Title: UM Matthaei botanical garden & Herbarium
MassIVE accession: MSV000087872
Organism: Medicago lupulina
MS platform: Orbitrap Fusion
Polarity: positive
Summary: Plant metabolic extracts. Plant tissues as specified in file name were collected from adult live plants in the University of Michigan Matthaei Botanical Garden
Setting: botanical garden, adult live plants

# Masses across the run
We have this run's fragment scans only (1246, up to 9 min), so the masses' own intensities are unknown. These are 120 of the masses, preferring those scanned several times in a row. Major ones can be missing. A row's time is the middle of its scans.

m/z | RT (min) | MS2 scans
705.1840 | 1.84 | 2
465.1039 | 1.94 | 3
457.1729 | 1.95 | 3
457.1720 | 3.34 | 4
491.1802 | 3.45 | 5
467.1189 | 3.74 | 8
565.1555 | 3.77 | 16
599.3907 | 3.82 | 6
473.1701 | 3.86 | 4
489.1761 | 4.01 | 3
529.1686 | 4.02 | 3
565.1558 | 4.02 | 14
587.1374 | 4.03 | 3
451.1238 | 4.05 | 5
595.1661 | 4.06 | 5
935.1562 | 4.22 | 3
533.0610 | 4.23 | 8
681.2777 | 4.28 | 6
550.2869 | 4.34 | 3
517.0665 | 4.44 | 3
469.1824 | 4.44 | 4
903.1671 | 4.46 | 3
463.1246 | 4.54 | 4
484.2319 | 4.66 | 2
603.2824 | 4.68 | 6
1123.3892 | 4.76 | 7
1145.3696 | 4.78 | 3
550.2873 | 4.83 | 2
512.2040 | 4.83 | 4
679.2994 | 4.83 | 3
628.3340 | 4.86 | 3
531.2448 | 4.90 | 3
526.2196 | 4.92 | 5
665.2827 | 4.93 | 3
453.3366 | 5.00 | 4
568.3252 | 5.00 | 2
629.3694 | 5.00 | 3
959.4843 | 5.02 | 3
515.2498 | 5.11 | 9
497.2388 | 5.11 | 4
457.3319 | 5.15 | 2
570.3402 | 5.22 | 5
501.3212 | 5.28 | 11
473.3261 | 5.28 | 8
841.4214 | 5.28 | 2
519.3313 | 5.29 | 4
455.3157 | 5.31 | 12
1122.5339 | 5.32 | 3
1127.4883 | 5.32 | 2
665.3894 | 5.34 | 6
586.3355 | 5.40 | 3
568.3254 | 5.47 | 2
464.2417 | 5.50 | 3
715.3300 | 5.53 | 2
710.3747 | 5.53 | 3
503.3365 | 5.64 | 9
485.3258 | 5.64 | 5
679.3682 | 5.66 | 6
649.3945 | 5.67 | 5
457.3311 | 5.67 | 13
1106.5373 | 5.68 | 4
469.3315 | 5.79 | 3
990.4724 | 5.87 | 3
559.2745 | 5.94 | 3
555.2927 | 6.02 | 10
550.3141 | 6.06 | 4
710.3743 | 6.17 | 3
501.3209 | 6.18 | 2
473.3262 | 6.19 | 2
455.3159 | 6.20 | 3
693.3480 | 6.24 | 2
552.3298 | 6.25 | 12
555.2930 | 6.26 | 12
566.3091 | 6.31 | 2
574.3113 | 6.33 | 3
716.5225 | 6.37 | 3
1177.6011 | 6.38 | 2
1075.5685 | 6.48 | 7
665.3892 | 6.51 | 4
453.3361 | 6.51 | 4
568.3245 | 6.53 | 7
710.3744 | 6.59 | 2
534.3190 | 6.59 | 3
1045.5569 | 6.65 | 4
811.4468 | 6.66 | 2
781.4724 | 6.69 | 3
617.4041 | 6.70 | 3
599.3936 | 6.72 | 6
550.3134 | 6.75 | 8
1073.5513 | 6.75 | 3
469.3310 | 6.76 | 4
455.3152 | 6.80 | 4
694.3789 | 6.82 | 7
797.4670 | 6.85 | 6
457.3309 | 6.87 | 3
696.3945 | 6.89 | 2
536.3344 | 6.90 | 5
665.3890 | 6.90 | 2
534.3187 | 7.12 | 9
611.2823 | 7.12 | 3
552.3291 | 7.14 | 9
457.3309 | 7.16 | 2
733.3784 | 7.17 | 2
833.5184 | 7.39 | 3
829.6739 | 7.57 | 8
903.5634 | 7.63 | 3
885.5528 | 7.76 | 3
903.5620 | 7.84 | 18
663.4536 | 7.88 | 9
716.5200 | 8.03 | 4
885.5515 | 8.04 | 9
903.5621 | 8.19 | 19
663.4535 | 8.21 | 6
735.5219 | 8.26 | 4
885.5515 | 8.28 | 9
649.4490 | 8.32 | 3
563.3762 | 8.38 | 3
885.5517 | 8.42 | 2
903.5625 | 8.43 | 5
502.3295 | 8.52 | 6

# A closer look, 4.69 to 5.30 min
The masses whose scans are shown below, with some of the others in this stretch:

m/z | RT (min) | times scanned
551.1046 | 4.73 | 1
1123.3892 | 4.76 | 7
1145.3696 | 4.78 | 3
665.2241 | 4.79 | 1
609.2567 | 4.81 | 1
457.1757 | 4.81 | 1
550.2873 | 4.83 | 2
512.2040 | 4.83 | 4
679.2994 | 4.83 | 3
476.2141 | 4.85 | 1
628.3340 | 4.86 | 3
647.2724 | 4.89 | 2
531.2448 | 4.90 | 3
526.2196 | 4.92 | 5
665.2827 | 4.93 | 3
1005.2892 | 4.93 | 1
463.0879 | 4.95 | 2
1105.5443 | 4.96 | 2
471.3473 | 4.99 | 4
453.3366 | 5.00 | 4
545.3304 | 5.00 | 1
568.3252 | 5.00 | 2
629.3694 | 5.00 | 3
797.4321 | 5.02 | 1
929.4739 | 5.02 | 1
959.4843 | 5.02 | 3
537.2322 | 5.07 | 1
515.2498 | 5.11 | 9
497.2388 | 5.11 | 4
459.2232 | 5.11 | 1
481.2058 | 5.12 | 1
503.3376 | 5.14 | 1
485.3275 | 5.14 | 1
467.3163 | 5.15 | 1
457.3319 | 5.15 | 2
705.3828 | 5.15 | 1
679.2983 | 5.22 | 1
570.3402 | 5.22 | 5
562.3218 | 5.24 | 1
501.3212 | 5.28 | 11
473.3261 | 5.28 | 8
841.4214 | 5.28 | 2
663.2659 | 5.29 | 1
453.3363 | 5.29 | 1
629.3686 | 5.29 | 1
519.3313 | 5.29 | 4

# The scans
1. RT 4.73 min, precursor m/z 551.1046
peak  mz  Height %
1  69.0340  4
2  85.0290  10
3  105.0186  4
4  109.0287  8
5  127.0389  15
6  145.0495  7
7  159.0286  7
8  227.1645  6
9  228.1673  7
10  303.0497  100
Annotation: Level 2: Quercetin 3-O-malonylglucoside | C24H22O15 | [M+H]+ | O=C(O)CC(=O)OCC1OC(Oc2c(-c3ccc(O)c(O)c3)oc3cc(O)cc(O)c3c2=O)C(O)C(O)C1O Stereochemistry is not determined. Class: Phenylpropanoids and polyketides / Flavonoids.
Fragment ions: 69.0340 C4H5O+; 85.0290 C4H5O2+; 105.0186 C3H5O4+; 109.0287 C6H5O2+; 127.0389 C6H7O3+; 145.0495 C6H9O4+; 159.0286 C6H7O5+; 303.0497 C15H11O7+

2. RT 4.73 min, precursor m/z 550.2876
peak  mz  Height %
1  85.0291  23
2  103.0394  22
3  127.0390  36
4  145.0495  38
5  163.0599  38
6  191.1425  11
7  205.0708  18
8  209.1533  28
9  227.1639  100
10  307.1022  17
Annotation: Ion C25H44NO12+, likely [M+NH4]+ of C25H40O12; structure open.
Fragment ions: 85.0291 C4H5O2+; 103.0394 C4H7O3+; 127.0390 C6H7O3+; 145.0495 C6H9O4+; 163.0599 C6H11O5+; 191.1425 C13H19O+; 205.0708 C8H13O6+; 209.1533 C13H21O2+; 227.1639 C13H23O3+; 307.1022 C12H19O9+

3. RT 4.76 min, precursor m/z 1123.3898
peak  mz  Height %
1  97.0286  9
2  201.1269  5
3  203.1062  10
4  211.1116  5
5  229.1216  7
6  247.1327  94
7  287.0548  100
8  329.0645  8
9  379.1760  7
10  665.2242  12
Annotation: Small ions: 97.0286 C5H5O2+.

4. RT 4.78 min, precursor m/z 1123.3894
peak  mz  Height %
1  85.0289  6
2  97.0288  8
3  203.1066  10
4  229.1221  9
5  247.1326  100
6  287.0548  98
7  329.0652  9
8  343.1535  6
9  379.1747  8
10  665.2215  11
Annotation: Small ions: 97.0288 C5H5O2+, 85.0289 C4H5O2+.

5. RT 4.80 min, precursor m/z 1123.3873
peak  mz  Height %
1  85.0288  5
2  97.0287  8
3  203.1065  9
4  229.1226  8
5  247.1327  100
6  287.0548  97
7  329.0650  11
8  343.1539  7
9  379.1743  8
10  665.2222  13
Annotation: Small ions: 97.0287 C5H5O2+, 85.0288 C4H5O2+.

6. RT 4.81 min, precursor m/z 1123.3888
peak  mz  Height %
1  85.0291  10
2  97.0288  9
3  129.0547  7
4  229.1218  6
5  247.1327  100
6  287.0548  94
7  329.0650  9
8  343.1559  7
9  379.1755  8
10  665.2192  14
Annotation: Small ions: 97.0288 C5H5O2+, 85.0291 C4H5O2+.

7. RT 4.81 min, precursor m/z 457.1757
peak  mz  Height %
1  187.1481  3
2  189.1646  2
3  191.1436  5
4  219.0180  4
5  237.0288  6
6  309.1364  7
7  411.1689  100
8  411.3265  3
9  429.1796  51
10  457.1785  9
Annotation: Tentative formulas, best first: C27H25N2O5+ 0.86; C19H29N4O7S+ 0.13. The first would be C27H24N2O5 as [M+H]+. Under C27H25N2O5+: fragments: 429.1796 C26H25N2O4+, 411.1689 C26H23N2O3+.

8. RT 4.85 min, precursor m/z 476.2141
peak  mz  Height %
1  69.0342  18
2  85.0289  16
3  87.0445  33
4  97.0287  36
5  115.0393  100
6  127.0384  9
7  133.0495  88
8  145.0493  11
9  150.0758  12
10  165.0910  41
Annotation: Ion C21H34NO11+, likely [M+NH4]+ of C21H30O11; structure open. Class: Organooxygen compounds.
Chance of each structure for C21H30O11 [M+NH4]+: 2-Methoxy-4-allylphenyl 6-O-apio-furanosyl-glucopyranoside, C=CCc1ccc(OC2OC(COC3OCC(O)(CO)C3O)C(O)C(O)C2O)c(OC)c1 0.50; Gein, C=CCc1ccc(OC2OC(COC3OCC(O)C(O)C3O)C(O)C(O)C2O)c(OC)c1 0.04; something else 0.46
Fragment ions: 69.0342 C4H5O+; 85.0289 C4H5O2+; 87.0445 C4H7O2+; 97.0287 C5H5O2+; 115.0393 C5H7O3+; 127.0384 C6H7O3+; 133.0495 C5H9O4+; 145.0493 C6H9O4+; 150.0758 C5H12NO4+; 165.0910 C10H13O2+

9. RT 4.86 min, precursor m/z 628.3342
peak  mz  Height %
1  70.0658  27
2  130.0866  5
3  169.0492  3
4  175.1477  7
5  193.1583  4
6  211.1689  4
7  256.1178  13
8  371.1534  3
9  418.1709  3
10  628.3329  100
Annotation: Ion formula probably C32H46N5O8+. A better scan would help confirm this.
Chance of each structure for C32H45N5O8 [M+H]+: CC(C)CC(NC(=O)C(N)Cc1ccccc1)C(=O)NC(C(=O)NC(Cc1ccccc1)C(=O)NC(C(=O)O)C(C)O)C(C)O (in silico) 0.06; CCC(C)C(N)C(=O)NC(C(=O)NC(Cc1ccccc1)C(=O)NC(Cc1ccccc1)C(=O)NC(C(=O)O)C(C)O)C(C)O (in silico) 0.04; something else 0.90
Fragment ions: 70.0658 C4H8N+; 130.0866 C6H12NO2+; 169.0492 C8H9O4+; 175.1477 C13H19+; 193.1583 C13H21O+; 211.1689 C13H23O2+; 256.1178 C12H18NO5+; 418.1709 C19H24N5O6+; 628.3329 C32H46N5O8+ precursor

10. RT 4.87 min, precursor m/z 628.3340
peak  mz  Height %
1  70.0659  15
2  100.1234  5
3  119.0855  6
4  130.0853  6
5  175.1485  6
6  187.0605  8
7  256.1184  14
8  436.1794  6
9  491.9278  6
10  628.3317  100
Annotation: Ion formula probably C32H46N5O8+. A better scan would help confirm this.
Chance of each structure for C32H45N5O8 [M+H]+: CC(C)CC(NC(=O)C(N)Cc1ccccc1)C(=O)NC(C(=O)NC(Cc1ccccc1)C(=O)NC(C(=O)O)C(C)O)C(C)O (in silico) 0.06; CCC(C)C(N)C(=O)NC(C(=O)NC(Cc1ccccc1)C(=O)NC(Cc1ccccc1)C(=O)NC(C(=O)O)C(C)O)C(C)O (in silico) 0.04; something else 0.90
Fragment ions: 70.0659 C4H8N+; 119.0855 C9H11+; 175.1485 C13H19+; 187.0605 C8H11O5+; 628.3317 C32H46N5O8+ precursor

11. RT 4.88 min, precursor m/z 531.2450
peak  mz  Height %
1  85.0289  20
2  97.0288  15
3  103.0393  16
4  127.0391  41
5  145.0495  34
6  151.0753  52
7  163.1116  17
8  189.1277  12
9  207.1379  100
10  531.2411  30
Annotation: Ion formula C25H39O12+; adduct and structure open.
Fragment ions: 85.0289 C4H5O2+; 97.0288 C5H5O2+; 103.0393 C4H7O3+; 127.0391 C6H7O3+; 145.0495 C6H9O4+; 151.0753 C9H11O2+; 163.1116 C11H15O+; 189.1277 C13H17O+; 207.1379 C13H19O2+; 531.2411 C25H39O12+ precursor

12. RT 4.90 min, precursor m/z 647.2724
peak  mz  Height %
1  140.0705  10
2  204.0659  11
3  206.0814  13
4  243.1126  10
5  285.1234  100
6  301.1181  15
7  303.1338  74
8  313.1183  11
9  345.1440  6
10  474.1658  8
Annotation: Ion C34H39N4O9+, likely [M+H]+ of C34H38N4O9; structure open. A better scan would help confirm this.
Chance of each structure for C34H38N4O9 [M+H]+: COC(=O)C1C(=O)c2c([nH]c(Cc3[nH]c(C=O)c(C)c3CCO)c2C)C1c1[nH]c(C=C2NC(=O)C(CO)=C2C)c(C)c1CCC(=O)O (in silico) 0.11; something else 0.89
Fragment ions: 140.0705 C7H10NO2+; 204.0659 C11H10NO3+; 206.0814 C11H12NO3+; 243.1126 C14H15N2O2+; 285.1234 C16H17N2O3+; 301.1181 C16H17N2O4+; 303.1338 C16H19N2O4+; 313.1183 C17H17N2O4+; 345.1440 C18H21N2O5+; 474.1658 C26H24N3O6+ (loss of C8H15NO3)

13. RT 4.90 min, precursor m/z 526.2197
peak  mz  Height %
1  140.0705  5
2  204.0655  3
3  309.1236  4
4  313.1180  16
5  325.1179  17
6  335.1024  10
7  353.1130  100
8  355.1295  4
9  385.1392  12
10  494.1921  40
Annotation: Ion formula probably C27H32N3O8+.
Fragment ions: 140.0705 C7H10NO2+; 313.1180 C17H17N2O4+; 325.1179 C18H17N2O4+; 335.1024 C19H15N2O4+ (loss of C8H17NO4); 353.1130 C19H17N2O5+ (loss of C8H15NO3); 355.1295 C19H19N2O5+ (loss of C8H13NO3); 385.1392 C20H21N2O6+ (loss of C7H11NO2); 494.1921 C26H28N3O7+ (loss of CH4O)

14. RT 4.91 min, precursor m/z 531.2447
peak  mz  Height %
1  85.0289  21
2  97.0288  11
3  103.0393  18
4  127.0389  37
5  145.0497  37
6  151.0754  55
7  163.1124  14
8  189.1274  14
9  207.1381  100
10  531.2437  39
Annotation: Ion formula C25H39O12+; adduct and structure open.
Fragment ions: 85.0289 C4H5O2+; 97.0288 C5H5O2+; 103.0393 C4H7O3+; 127.0389 C6H7O3+; 145.0497 C6H9O4+; 151.0754 C9H11O2+; 163.1124 C11H15O+; 189.1274 C13H17O+; 207.1381 C13H19O2+; 531.2437 C25H39O12+ precursor

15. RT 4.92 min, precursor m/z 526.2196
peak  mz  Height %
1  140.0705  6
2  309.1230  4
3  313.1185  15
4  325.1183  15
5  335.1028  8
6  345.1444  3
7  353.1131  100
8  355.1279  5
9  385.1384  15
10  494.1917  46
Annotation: Ion formula probably C27H32N3O8+.
Fragment ions: 140.0705 C7H10NO2+; 309.1230 C18H17N2O3+; 313.1185 C17H17N2O4+; 325.1183 C18H17N2O4+; 335.1028 C19H15N2O4+ (loss of C8H17NO4); 353.1131 C19H17N2O5+ (loss of C8H15NO3); 355.1279 C19H19N2O5+ (loss of C8H13NO3); 385.1384 C20H21N2O6+ (loss of C7H11NO2); 494.1917 C26H28N3O7+ (loss of CH4O)

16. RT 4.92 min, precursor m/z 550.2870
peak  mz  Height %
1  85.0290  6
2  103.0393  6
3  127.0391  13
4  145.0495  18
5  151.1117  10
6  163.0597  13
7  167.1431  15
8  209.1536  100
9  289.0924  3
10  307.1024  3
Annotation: Ion C25H44NO12+, likely [M+NH4]+ of C25H40O12; structure open.
Fragment ions: 85.0290 C4H5O2+; 103.0393 C4H7O3+; 127.0391 C6H7O3+; 145.0495 C6H9O4+; 151.1117 C10H15O+; 163.0597 C6H11O5+; 167.1431 C11H19O+; 209.1536 C13H21O2+

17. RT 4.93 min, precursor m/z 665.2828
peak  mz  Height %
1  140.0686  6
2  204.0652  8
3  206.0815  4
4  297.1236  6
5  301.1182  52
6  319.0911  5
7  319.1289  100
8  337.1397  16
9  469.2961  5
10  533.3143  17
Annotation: Ion C34H41N4O10+, likely [M+H]+ of C34H40N4O10; structure open. A better scan would help confirm this.
Fragment ions: 204.0652 C11H10NO3+; 206.0815 C11H12NO3+; 297.1236 C17H17N2O3+; 301.1182 C16H17N2O4+; 319.1289 C16H19N2O5+; 337.1397 C16H21N2O6+; 533.3143 C31H41N4O4+ (loss of C3O6)

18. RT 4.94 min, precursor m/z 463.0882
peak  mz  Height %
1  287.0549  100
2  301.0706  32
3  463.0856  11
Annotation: Ion C21H19O12+, likely [M+H]+ of C21H18O12; structure open. Class: Flavonoids.
Chance of each structure: Scutellarein-7-glucuronide, O=C(O)C1OC(Oc2cc3oc(-c4ccc(O)cc4)cc(=O)c3c(O)c2O)C(O)C(O)C1O as [M+H]+ 0.28; Luteolin 7-glucuronide, O=C(O)C1OC(Oc2cc(O)c3c(=O)cc(-c4ccc(O)c(O)c4)oc3c2)C(O)C(O)C1O as [M+H]+ 0.13; O=C(O)C1OC(Oc2cc3c(O)cc(O)cc3[o+]c2-c2ccc(O)c(O)c2)C(O)C(O)C1O as [M]+ 0.05; Isoscutellarein 8-o-glucuronide, O=C(O)C1OC(Oc2c(O)cc(O)c3c(=O)cc(-c4ccc(O)cc4)oc23)C(O)C(O)C1O as [M+H]+ 0.04; O=C(O)C1OC(Oc2cc(O)c3cc(O)c(-c4ccc(O)c(O)c4)[o+]c3c2)C(O)C(O)C1O as [M]+ 0.03; something else 0.47
Fragment ions: 287.0549 C15H11O6+ (loss of C6H8O6); 301.0706 C16H13O6+ (loss of C5H6O6); 463.0856 C21H19O12+ precursor

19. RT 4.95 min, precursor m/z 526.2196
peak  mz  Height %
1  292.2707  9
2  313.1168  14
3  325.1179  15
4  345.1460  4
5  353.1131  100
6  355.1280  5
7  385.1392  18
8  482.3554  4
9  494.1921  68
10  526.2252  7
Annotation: Ion formula probably C27H32N3O8+.
Fragment ions: 313.1168 C14H19NO7+•; 325.1179 C18H17N2O4+; 345.1460 C18H21N2O5+ (loss of C9H11NO3); 353.1131 C19H17N2O5+ (loss of C8H15NO3); 355.1280 C19H19N2O5+ (loss of C8H13NO3); 385.1392 C20H21N2O6+ (loss of C7H11NO2); 494.1921 C26H28N3O7+ (loss of CH4O); 526.2252 C27H32N3O8+ precursor

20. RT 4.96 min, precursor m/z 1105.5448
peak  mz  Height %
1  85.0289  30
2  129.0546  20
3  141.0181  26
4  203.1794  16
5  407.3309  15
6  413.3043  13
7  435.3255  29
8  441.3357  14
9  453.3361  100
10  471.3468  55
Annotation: Tentatively CC1OC(OC2C(OC3C(OC4CCC5(C)C(CCC6(C)C5CC=C5C7CC(C)(C(=O)OC8OC(CO)C(O)C(O)C8O)CC(O)C7(C)CCC56C)C4(C)CO)OC(C(=O)O)C(O)C3O)OCC(O)C2O)C(O)C(O)C1O or a related isomer (C53H84O24, [M+H]+).
Fragment ions: 85.0289 C4H5O2+; 129.0546 C6H9O3+; 141.0181 C6H5O4+; 203.1794 C15H23+; 407.3309 C29H43O+; 413.3043 C27H41O3+; 435.3255 C30H43O2+; 441.3357 C29H45O3+; 453.3361 C30H45O3+; 471.3468 C30H47O4+

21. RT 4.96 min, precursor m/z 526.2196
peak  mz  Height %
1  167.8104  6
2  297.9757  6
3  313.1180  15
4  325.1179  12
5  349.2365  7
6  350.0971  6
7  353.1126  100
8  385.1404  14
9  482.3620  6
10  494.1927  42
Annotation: Ion formula probably C27H32N3O8+.
Fragment ions: 313.1180 C17H17N2O4+; 325.1179 C18H17N2O4+; 350.0971 C15H16N3O7+ (loss of C12H16O); 353.1126 C19H17N2O5+ (loss of C8H15NO3); 385.1404 C20H21N2O6+ (loss of C7H11NO2); 494.1927 C26H28N3O7+ (loss of CH4O)

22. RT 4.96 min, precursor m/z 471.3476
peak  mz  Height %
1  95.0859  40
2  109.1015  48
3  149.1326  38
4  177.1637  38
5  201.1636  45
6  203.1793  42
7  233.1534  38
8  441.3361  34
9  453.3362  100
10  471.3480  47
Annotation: Ion formula C30H47O4+; adduct and structure open.
Fragment ions: 95.0859 C7H11+; 109.1015 C8H13+; 149.1326 C11H17+; 177.1637 C13H21+; 201.1636 C15H21+; 203.1793 C15H23+; 233.1534 C15H21O2+; 441.3361 C29H45O3+ (loss of CH2O); 453.3362 C30H45O3+ (loss of H2O); 471.3480 C30H47O4+ precursor

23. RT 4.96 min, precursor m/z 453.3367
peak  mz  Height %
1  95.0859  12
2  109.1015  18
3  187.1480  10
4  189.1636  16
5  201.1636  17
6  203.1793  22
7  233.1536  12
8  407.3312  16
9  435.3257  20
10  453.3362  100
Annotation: Ion formula C30H45O3+; adduct and structure open. Class: Prenol lipids.
Fragment ions: 95.0859 C7H11+; 109.1015 C8H13+; 187.1480 C14H19+; 189.1636 C14H21+; 201.1636 C15H21+; 203.1793 C15H23+; 233.1536 C15H21O2+; 407.3312 C29H43O+ (loss of CH2O2); 435.3257 C30H43O2+ (loss of H2O); 453.3362 C30H45O3+ precursor

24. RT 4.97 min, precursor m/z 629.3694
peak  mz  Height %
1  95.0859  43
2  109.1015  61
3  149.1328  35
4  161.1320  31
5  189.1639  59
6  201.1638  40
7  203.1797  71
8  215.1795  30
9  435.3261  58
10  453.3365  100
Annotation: Ion formula C36H53O9+; adduct and structure open.
Fragment ions: 95.0859 C7H11+; 109.1015 C8H13+; 149.1328 C11H17+; 161.1320 C12H17+; 189.1639 C14H21+; 201.1638 C15H21+; 203.1797 C15H23+; 215.1795 C16H23+; 435.3261 C30H43O2+ (loss of C6H10O7); 453.3365 C30H45O3+ (loss of C6H8O6)

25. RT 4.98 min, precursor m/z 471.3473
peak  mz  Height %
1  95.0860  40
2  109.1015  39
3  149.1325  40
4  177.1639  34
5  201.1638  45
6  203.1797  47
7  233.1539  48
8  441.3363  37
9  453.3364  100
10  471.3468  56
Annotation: Ion formula C30H47O4+; adduct and structure open.
Fragment ions: 95.0860 C7H11+; 109.1015 C8H13+; 149.1325 C11H17+; 177.1639 C13H21+; 201.1638 C15H21+; 203.1797 C15H23+; 233.1539 C15H21O2+; 441.3363 C29H45O3+ (loss of CH2O); 453.3364 C30H45O3+ (loss of H2O); 471.3468 C30H47O4+ precursor

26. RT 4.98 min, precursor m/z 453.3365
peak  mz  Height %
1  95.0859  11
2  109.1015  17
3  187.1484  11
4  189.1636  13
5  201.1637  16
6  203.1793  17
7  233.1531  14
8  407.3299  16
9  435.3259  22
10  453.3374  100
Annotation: Level 3: related to the [M+H]+ ion of 3-Hydroxy-11-ursen-28,13-olide, CC1CCC23CCC4(C)C5(C)CCC6C(C)(C)C(O)CCC6(C)C5C=CC4(OC2=O)C3C1C, with -H2 (-2.0157 Da). Likely C30H44O3, observed as [M+H]+. Treat the relationship as a lead only.
Fragment ions: 95.0859 C7H11+; 109.1015 C8H13+; 187.1484 C14H19+; 189.1636 C14H21+; 201.1637 C15H21+; 203.1793 C15H23+; 233.1531 C15H21O2+; 407.3299 C29H43O+ (loss of CH2O2); 435.3259 C30H43O2+ (loss of H2O); 453.3374 C30H45O3+ precursor

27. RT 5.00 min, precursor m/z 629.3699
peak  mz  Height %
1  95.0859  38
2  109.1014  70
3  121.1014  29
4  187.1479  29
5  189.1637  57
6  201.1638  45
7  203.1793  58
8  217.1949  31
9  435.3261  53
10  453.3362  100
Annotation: Ion formula C36H53O9+; adduct and structure open.
Fragment ions: 95.0859 C7H11+; 109.1014 C8H13+; 121.1014 C9H13+; 187.1479 C14H19+; 189.1637 C14H21+; 201.1638 C15H21+; 203.1793 C15H23+; 217.1949 C16H25+; 435.3261 C30H43O2+ (loss of C6H10O7); 453.3362 C30H45O3+ (loss of C6H8O6)

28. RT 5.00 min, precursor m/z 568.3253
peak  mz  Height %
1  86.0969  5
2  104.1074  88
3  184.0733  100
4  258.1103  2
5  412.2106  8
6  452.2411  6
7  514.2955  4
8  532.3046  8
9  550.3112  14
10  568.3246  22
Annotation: A weak lead: PC 18:1;O2, C26H50NO10P, [M+H]+.
Fragment ions: 86.0969 C5H12N+; 104.1074 C5H14NO+; 184.0733 C5H15NO4P+; 412.2106 C17H35NO8P+ (loss of C9H16O2); 452.2411 C20H39NO8P+ (loss of C6H12O2); 532.3046 C26H47NO8P+ (loss of 2 H2O); 568.3246 C26H51NO10P+ precursor

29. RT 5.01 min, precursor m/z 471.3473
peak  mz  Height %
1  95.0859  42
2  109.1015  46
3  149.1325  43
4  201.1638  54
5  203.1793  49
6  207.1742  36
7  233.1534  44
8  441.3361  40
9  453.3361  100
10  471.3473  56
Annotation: Ion formula C30H47O4+; adduct and structure open.
Fragment ions: 95.0859 C7H11+; 109.1015 C8H13+; 149.1325 C11H17+; 201.1638 C15H21+; 203.1793 C15H23+; 207.1742 C14H23O+; 233.1534 C15H21O2+; 441.3361 C29H45O3+ (loss of CH2O); 453.3361 C30H45O3+ (loss of H2O); 471.3473 C30H47O4+ precursor

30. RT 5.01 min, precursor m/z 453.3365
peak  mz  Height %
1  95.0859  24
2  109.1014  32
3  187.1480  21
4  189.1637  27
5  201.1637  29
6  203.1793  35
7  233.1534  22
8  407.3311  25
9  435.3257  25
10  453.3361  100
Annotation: Ion formula C30H45O3+; adduct and structure open. Class: Prenol lipids.
Fragment ions: 95.0859 C7H11+; 109.1014 C8H13+; 187.1480 C14H19+; 189.1637 C14H21+; 201.1637 C15H21+; 203.1793 C15H23+; 233.1534 C15H21O2+; 407.3311 C29H43O+ (loss of CH2O2); 435.3257 C30H43O2+ (loss of H2O); 453.3361 C30H45O3+ precursor

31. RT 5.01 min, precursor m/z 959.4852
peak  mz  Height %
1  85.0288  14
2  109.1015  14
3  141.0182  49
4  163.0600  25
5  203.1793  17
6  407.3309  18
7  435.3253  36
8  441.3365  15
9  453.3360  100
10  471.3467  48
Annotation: Tentatively CC1(C)CCC2(C(=O)OC3OC(CO)C(O)C(O)C3O)CCC3(C)C(=CCC4C5(C)CC(O)C(OC6OC(C(=O)O)C(O)C(OC7OCC(O)C(O)C7O)C6O)C(C)(CO)C5CCC43C)C2C1 or a related isomer (C47H74O20, [M+H]+).
Chance of each structure for C47H74O20 [M+H]+: CC1(C)CCC2(C(=O)OC3OC(CO)C(O)C(O)C3O)CCC3(C)C(=CCC4C5(C)CC(O)C(OC6OC(C(=O)O)C(O)C(OC7OCC(O)C(O)C7O)C6O)C(C)(CO)C5CCC43C)C2C1 0.10; something else 0.90
Fragment ions: 85.0288 C4H5O2+; 109.1015 C8H13+; 141.0182 C6H5O4+; 163.0600 C6H11O5+; 203.1793 C15H23+; 407.3309 C29H43O+; 435.3253 C30H43O2+; 441.3365 C29H45O3+; 453.3360 C30H45O3+; 471.3467 C30H47O4+

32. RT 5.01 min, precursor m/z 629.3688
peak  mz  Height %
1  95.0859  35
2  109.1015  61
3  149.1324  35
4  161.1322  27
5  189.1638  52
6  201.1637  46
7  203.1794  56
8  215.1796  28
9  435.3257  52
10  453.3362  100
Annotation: Ion formula C36H53O9+; adduct and structure open.
Fragment ions: 95.0859 C7H11+; 109.1015 C8H13+; 149.1324 C11H17+; 161.1322 C12H17+; 189.1638 C14H21+; 201.1637 C15H21+; 203.1794 C15H23+; 215.1796 C16H23+; 435.3257 C30H43O2+ (loss of C6H10O7); 453.3362 C30H45O3+ (loss of C6H8O6)

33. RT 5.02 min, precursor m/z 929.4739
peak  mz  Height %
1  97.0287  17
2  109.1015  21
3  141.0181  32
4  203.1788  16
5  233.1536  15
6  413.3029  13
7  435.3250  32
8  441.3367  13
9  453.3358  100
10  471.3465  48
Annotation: Ion formula probably C46H73O19+.
Fragment ions: 97.0287 C5H5O2+; 109.1015 C8H13+; 141.0181 C6H5O4+; 203.1788 C15H23+; 233.1536 C15H21O2+; 435.3250 C30H43O2+; 441.3367 C29H45O3+; 453.3358 C30H45O3+; 471.3465 C30H47O4+

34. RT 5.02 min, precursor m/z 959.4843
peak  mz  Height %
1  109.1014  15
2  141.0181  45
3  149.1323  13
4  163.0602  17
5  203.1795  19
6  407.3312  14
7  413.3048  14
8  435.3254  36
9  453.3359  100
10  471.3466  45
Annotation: Tentatively CC1(C)CCC2(C(=O)OC3OC(CO)C(O)C(O)C3O)CCC3(C)C(=CCC4C5(C)CC(O)C(OC6OC(C(=O)O)C(O)C(OC7OCC(O)C(O)C7O)C6O)C(C)(CO)C5CCC43C)C2C1 or a related isomer (C47H74O20, [M+H]+).
Chance of each structure for C47H74O20 [M+H]+: CC1(C)CCC2(C(=O)OC3OC(CO)C(O)C(O)C3O)CCC3(C)C(=CCC4C5(C)CC(O)C(OC6OC(C(=O)O)C(O)C(OC7OCC(O)C(O)C7O)C6O)C(C)(CO)C5CCC43C)C2C1 0.10; something else 0.90
Fragment ions: 109.1014 C8H13+; 141.0181 C6H5O4+; 149.1323 C11H17+; 163.0602 C6H11O5+; 203.1795 C15H23+; 407.3312 C29H43O+; 413.3048 C27H41O3+; 435.3254 C30H43O2+; 453.3359 C30H45O3+; 471.3466 C30H47O4+

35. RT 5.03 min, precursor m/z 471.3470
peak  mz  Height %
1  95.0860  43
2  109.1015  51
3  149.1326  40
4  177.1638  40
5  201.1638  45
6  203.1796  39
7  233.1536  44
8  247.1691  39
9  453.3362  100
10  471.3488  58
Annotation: Ion formula C30H47O4+; adduct and structure open.
Fragment ions: 95.0860 C7H11+; 109.1015 C8H13+; 149.1326 C11H17+; 177.1638 C13H21+; 201.1638 C15H21+; 203.1796 C15H23+; 233.1536 C15H21O2+; 247.1691 C16H23O2+; 453.3362 C30H45O3+ (loss of H2O); 471.3488 C30H47O4+ precursor

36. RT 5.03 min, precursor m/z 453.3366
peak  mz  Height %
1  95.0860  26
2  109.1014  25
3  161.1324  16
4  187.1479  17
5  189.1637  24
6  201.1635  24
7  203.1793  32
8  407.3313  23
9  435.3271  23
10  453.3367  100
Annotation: Ion formula C30H45O3+; adduct and structure open. Class: Prenol lipids.
Fragment ions: 95.0860 C7H11+; 109.1014 C8H13+; 161.1324 C12H17+; 187.1479 C14H19+; 189.1637 C14H21+; 201.1635 C15H21+; 203.1793 C15H23+; 407.3313 C29H43O+ (loss of CH2O2); 435.3271 C30H43O2+ (loss of H2O); 453.3367 C30H45O3+ precursor

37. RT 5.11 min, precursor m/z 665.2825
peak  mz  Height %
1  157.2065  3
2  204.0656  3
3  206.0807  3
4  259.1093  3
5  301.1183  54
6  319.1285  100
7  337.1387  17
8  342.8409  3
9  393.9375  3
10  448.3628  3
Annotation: Ion formula probably C33H45O14+. Another ion of the same compound would help confirm this. Some main peaks are unassigned, so the spectrum may be mixed.

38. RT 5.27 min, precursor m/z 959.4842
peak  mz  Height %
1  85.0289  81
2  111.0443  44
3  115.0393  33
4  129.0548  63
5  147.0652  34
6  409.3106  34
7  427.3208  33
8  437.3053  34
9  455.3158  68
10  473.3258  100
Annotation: Ion formula probably C47H75O20+.
Fragment ions: 85.0289 C4H5O2+; 111.0443 C6H7O2+; 115.0393 C5H7O3+; 129.0548 C6H9O3+; 147.0652 C6H11O4+; 409.3106 C28H41O2+; 427.3208 C28H43O3+; 437.3053 C29H41O3+; 455.3158 C29H43O4+; 473.3258 C29H45O5+

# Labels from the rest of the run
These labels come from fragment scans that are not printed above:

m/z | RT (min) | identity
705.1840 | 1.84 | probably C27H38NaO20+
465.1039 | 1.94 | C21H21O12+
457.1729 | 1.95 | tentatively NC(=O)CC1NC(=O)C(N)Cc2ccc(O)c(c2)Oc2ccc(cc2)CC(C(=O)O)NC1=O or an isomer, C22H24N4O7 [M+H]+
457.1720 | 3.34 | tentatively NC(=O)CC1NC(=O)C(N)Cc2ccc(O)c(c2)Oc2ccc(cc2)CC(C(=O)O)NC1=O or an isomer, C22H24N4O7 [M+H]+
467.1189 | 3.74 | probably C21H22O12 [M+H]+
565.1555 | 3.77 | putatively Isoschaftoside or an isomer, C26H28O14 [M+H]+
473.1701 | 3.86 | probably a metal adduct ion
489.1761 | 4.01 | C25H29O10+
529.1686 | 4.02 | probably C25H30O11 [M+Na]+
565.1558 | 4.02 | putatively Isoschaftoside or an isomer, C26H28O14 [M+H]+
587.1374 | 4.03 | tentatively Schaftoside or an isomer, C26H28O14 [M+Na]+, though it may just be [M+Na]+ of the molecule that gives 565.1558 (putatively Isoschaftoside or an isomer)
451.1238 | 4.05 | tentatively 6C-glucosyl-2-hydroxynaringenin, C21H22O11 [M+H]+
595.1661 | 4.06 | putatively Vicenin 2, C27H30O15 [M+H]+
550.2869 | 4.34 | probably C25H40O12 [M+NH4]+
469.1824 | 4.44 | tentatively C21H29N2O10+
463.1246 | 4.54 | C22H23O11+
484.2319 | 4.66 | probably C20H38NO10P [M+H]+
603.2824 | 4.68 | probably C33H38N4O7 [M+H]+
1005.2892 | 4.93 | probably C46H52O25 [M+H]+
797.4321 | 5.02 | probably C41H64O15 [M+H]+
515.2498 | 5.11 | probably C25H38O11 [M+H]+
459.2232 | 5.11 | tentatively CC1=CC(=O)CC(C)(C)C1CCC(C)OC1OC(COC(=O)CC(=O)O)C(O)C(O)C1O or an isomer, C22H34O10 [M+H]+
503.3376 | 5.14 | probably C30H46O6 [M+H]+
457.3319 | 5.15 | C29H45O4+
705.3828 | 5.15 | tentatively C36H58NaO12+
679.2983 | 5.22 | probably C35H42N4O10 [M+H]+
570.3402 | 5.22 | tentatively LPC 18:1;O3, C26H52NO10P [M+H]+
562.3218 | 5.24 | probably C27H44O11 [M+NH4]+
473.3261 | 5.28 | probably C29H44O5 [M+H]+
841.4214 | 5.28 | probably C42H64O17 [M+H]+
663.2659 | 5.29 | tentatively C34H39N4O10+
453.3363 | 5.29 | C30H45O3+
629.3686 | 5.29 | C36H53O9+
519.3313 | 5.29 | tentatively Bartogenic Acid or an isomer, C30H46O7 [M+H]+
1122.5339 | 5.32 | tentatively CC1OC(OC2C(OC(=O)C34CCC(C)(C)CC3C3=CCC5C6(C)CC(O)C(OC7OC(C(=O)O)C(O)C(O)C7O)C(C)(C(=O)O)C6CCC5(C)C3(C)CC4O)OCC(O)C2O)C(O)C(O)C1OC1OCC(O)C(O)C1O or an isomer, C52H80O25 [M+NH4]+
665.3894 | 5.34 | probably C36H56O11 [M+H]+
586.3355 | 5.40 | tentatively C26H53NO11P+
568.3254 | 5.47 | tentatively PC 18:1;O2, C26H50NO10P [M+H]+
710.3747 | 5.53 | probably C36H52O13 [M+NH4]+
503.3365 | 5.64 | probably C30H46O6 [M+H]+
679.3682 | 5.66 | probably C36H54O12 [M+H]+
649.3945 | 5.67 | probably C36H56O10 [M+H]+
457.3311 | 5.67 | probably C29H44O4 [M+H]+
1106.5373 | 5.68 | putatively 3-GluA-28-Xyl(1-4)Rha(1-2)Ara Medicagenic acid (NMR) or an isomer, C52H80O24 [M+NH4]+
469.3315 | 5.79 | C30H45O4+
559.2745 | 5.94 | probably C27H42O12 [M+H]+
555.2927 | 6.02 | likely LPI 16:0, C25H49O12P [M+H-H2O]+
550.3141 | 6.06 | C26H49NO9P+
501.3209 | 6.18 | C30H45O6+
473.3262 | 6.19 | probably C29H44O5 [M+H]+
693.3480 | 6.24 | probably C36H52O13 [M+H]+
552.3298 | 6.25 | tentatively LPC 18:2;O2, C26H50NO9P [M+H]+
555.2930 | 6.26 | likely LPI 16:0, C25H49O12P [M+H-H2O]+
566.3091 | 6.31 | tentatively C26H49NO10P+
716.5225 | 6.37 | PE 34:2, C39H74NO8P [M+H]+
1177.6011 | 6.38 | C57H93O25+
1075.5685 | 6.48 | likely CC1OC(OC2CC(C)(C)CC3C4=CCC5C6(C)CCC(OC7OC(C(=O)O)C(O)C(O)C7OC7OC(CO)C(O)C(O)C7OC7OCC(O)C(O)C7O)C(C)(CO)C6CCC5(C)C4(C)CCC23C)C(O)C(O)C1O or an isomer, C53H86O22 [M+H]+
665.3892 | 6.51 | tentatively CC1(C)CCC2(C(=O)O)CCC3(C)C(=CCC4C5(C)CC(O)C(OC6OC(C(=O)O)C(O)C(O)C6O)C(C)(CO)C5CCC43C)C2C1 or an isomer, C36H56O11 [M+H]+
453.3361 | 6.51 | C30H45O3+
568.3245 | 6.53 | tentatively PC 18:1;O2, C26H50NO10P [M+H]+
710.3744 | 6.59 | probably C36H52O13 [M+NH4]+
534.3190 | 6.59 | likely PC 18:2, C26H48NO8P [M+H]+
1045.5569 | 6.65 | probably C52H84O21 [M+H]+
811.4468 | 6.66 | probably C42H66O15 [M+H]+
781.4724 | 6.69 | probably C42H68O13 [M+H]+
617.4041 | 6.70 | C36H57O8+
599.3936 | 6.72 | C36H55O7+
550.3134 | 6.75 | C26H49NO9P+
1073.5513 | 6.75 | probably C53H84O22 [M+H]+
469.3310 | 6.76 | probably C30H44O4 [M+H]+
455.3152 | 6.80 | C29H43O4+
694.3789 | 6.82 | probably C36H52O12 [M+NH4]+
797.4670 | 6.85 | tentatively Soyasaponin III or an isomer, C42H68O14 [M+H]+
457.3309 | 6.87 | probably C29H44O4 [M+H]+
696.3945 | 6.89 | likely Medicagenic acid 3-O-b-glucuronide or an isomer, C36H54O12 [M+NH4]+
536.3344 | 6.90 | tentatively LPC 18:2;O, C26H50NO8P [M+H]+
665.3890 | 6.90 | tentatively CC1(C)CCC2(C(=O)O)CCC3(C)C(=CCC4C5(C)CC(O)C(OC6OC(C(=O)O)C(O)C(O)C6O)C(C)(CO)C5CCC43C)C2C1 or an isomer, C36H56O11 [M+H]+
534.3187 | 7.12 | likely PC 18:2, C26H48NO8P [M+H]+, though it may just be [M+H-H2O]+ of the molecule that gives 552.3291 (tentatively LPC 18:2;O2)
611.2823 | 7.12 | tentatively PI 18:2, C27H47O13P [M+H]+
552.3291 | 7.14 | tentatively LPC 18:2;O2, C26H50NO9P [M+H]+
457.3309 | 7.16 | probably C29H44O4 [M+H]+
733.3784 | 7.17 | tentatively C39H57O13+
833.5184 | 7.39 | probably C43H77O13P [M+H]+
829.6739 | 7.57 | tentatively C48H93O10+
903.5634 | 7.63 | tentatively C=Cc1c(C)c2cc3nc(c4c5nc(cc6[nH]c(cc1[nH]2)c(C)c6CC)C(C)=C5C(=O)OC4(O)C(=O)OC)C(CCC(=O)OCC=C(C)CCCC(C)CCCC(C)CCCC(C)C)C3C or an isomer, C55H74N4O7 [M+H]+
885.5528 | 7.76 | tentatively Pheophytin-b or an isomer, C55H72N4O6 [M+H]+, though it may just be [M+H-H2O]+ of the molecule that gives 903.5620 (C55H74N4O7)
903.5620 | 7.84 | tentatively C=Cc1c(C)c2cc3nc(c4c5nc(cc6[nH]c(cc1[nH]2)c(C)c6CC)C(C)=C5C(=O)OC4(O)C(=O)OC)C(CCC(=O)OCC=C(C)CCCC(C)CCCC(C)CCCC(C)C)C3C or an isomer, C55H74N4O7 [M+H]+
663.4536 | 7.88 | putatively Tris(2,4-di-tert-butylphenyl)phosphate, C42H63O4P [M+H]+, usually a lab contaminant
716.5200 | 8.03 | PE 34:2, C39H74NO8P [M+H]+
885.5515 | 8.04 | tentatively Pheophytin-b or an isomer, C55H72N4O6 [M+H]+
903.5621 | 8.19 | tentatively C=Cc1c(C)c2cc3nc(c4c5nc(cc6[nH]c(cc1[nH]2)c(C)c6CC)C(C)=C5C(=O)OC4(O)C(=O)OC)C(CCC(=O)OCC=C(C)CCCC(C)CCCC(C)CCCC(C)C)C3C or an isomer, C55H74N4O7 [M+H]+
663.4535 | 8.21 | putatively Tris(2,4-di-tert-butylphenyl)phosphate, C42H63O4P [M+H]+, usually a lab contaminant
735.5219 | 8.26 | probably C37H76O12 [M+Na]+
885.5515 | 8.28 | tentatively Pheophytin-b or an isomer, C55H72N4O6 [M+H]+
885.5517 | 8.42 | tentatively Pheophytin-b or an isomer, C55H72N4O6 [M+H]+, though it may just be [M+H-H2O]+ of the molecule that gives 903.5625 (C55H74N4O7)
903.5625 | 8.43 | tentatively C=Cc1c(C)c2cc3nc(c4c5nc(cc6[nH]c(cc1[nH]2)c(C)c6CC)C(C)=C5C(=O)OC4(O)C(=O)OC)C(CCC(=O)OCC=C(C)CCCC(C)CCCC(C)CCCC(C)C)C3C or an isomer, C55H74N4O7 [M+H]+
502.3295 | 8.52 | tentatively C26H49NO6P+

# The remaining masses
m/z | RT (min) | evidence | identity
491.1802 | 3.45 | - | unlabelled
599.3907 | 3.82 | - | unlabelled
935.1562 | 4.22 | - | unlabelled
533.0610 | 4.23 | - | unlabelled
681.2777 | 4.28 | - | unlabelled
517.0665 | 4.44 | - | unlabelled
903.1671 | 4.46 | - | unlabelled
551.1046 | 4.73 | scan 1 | putatively Quercetin 3-O-malonylglucoside or an isomer, C24H22O15 [M+H]+
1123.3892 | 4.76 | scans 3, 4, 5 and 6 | unlabelled
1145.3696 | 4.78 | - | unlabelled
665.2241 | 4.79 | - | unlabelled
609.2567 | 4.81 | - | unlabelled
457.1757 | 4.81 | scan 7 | unlabelled
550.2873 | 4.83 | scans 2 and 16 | probably C25H40O12 [M+NH4]+
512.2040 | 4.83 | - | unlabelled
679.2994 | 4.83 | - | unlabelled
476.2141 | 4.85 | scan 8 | probably C21H30O11 [M+NH4]+
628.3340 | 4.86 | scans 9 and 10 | tentatively C32H46N5O8+
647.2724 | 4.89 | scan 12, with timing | probably [M+H-H2O]+ of the molecule that gives 665.2827 (C34H40N4O10)
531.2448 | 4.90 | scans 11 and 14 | C25H39O12+
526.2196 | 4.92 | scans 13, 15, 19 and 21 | tentatively C27H32N3O8+
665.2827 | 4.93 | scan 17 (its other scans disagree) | probably C34H40N4O10 [M+H]+
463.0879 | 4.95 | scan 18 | probably C21H18O12 [M+H]+
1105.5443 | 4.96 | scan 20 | tentatively CC1OC(OC2C(OC3C(OC4CCC5(C)C(CCC6(C)C5CC=C5C7CC(C)(C(=O)OC8OC(CO)C(O)C(O)C8O)CC(O)C7(C)CCC56C)C4(C)CO)OC(C(=O)O)C(O)C3O)OCC(O)C2O)C(O)C(O)C1O or an isomer, C53H84O24 [M+H]+
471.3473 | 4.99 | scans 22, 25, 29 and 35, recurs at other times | C30H47O4+ (perhaps background, or a peak's tail)
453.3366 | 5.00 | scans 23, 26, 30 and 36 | probably C30H44O3 [M+H]+
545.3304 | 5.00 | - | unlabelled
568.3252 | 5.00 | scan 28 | tentatively PC 18:1;O2, C26H50NO10P [M+H]+
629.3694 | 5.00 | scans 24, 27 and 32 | C36H53O9+
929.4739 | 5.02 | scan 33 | tentatively C46H73O19+
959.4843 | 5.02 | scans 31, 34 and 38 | tentatively CC1(C)CCC2(C(=O)OC3OC(CO)C(O)C(O)C3O)CCC3(C)C(=CCC4C5(C)CC(O)C(OC6OC(C(=O)O)C(O)C(OC7OCC(O)C(O)C7O)C6O)C(C)(CO)C5CCC43C)C2C1 or an isomer, C47H74O20 [M+H]+
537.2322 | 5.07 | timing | probably [M+Na]+ of the molecule that gives 515.2498 (C25H38O11)
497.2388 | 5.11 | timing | probably [M+H-H2O]+ of the molecule that gives 515.2498 (C25H38O11)
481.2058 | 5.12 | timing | probably [M+Na]+ of the molecule that gives 459.2232 (C22H34O10)
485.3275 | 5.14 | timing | probably [M+H-H2O]+ of the molecule that gives 503.3376 (C30H46O6)
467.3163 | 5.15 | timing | probably [M+H-2H2O]+ of the molecule that gives 503.3376 (C30H46O6)
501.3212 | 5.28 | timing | probably [M+H-H2O]+ of the molecule that gives 519.3313 (tentatively Bartogenic Acid or an isomer)
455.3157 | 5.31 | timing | probably [M+H-H2O]+ of the molecule that gives 473.3261 (C29H44O5)
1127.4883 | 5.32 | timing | probably [M+Na]+ of the molecule that gives 1122.5339 (C52H80O25)
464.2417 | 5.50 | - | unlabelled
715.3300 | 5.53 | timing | probably [M+Na]+ of the molecule that gives 710.3747 (C36H52O13)
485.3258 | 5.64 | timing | probably [M+H-H2O]+ of the molecule that gives 503.3365 (C30H46O6)
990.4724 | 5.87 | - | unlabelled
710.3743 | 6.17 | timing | probably [M+NH4]+ of the molecule that gives 693.3480 (C36H52O13)
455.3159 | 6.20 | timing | probably [M+H-H2O]+ of the molecule that gives 473.3262 (C29H44O5)
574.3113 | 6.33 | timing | probably [M+Na]+ of the molecule that gives 552.3298 (tentatively LPC 18:2;O2)
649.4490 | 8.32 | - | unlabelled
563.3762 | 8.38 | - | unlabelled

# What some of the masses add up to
- At 4.93 min, 2 masses probably come from one molecule, C34H40N4O10: 665.2827 [M+H]+ and 647.2724 [M+H-H2O]+.
- At 5.11 min, 3 masses probably come from one molecule, C25H38O11: 515.2498 [M+H]+, 537.2322 [M+Na]+ and 497.2388 [M+H-H2O]+.
- At 5.11 min, 2 masses probably come from one molecule, tentatively CC1=CC(=O)CC(C)(C)C1CCC(C)OC1OC(COC(=O)CC(=O)O)C(O)C(O)C1O or an isomer (C22H34O10): 459.2232 [M+H]+ and 481.2058 [M+Na]+.
- At 5.14 min, 3 masses probably come from one molecule, C30H46O6: 503.3376 [M+H]+, 485.3275 [M+H-H2O]+ and 467.3163 [M+H-2H2O]+.
- At 5.28 min, 2 masses probably come from one molecule, C29H44O5: 473.3261 [M+H]+ and 455.3157 [M+H-H2O]+.
- At 5.29 min, 2 masses probably come from one molecule, tentatively Bartogenic Acid or an isomer (C30H46O7): 519.3313 [M+H]+ and 501.3212 [M+H-H2O]+.
- At 5.32 min, 2 masses probably come from one molecule, tentatively CC1OC(OC2C(OC(=O)C34CCC(C)(C)CC3C3=CCC5C6(C)CC(O)C(OC7OC(C(=O)O)C(O)C(O)C7O)C(C)(C(=O)O)C6CCC5(C)C3(C)CC4O)OCC(O)C2O)C(O)C(O)C1OC1OCC(O)C(O)C1O or an isomer (C52H80O25): 1122.5339 [M+NH4]+ and 1127.4883 [M+Na]+.
- At 5.53 min, 2 masses probably come from one molecule, C36H52O13: 710.3747 [M+NH4]+ and 715.3300 [M+Na]+.
- At 5.64 min, 2 masses probably come from one molecule, C30H46O6: 503.3365 [M+H]+ and 485.3258 [M+H-H2O]+.
- At 6.19 min, 2 masses probably come from one molecule, C29H44O5: 473.3262 [M+H]+ and 455.3159 [M+H-H2O]+.
- At 6.24 min, 2 masses probably come from one molecule, C36H52O13: 693.3480 [M+H]+ and 710.3743 [M+NH4]+.
- At 6.25 min, 2 masses probably come from one molecule, tentatively LPC 18:2;O2 (C26H50NO9P): 552.3298 [M+H]+ and 574.3113 [M+Na]+.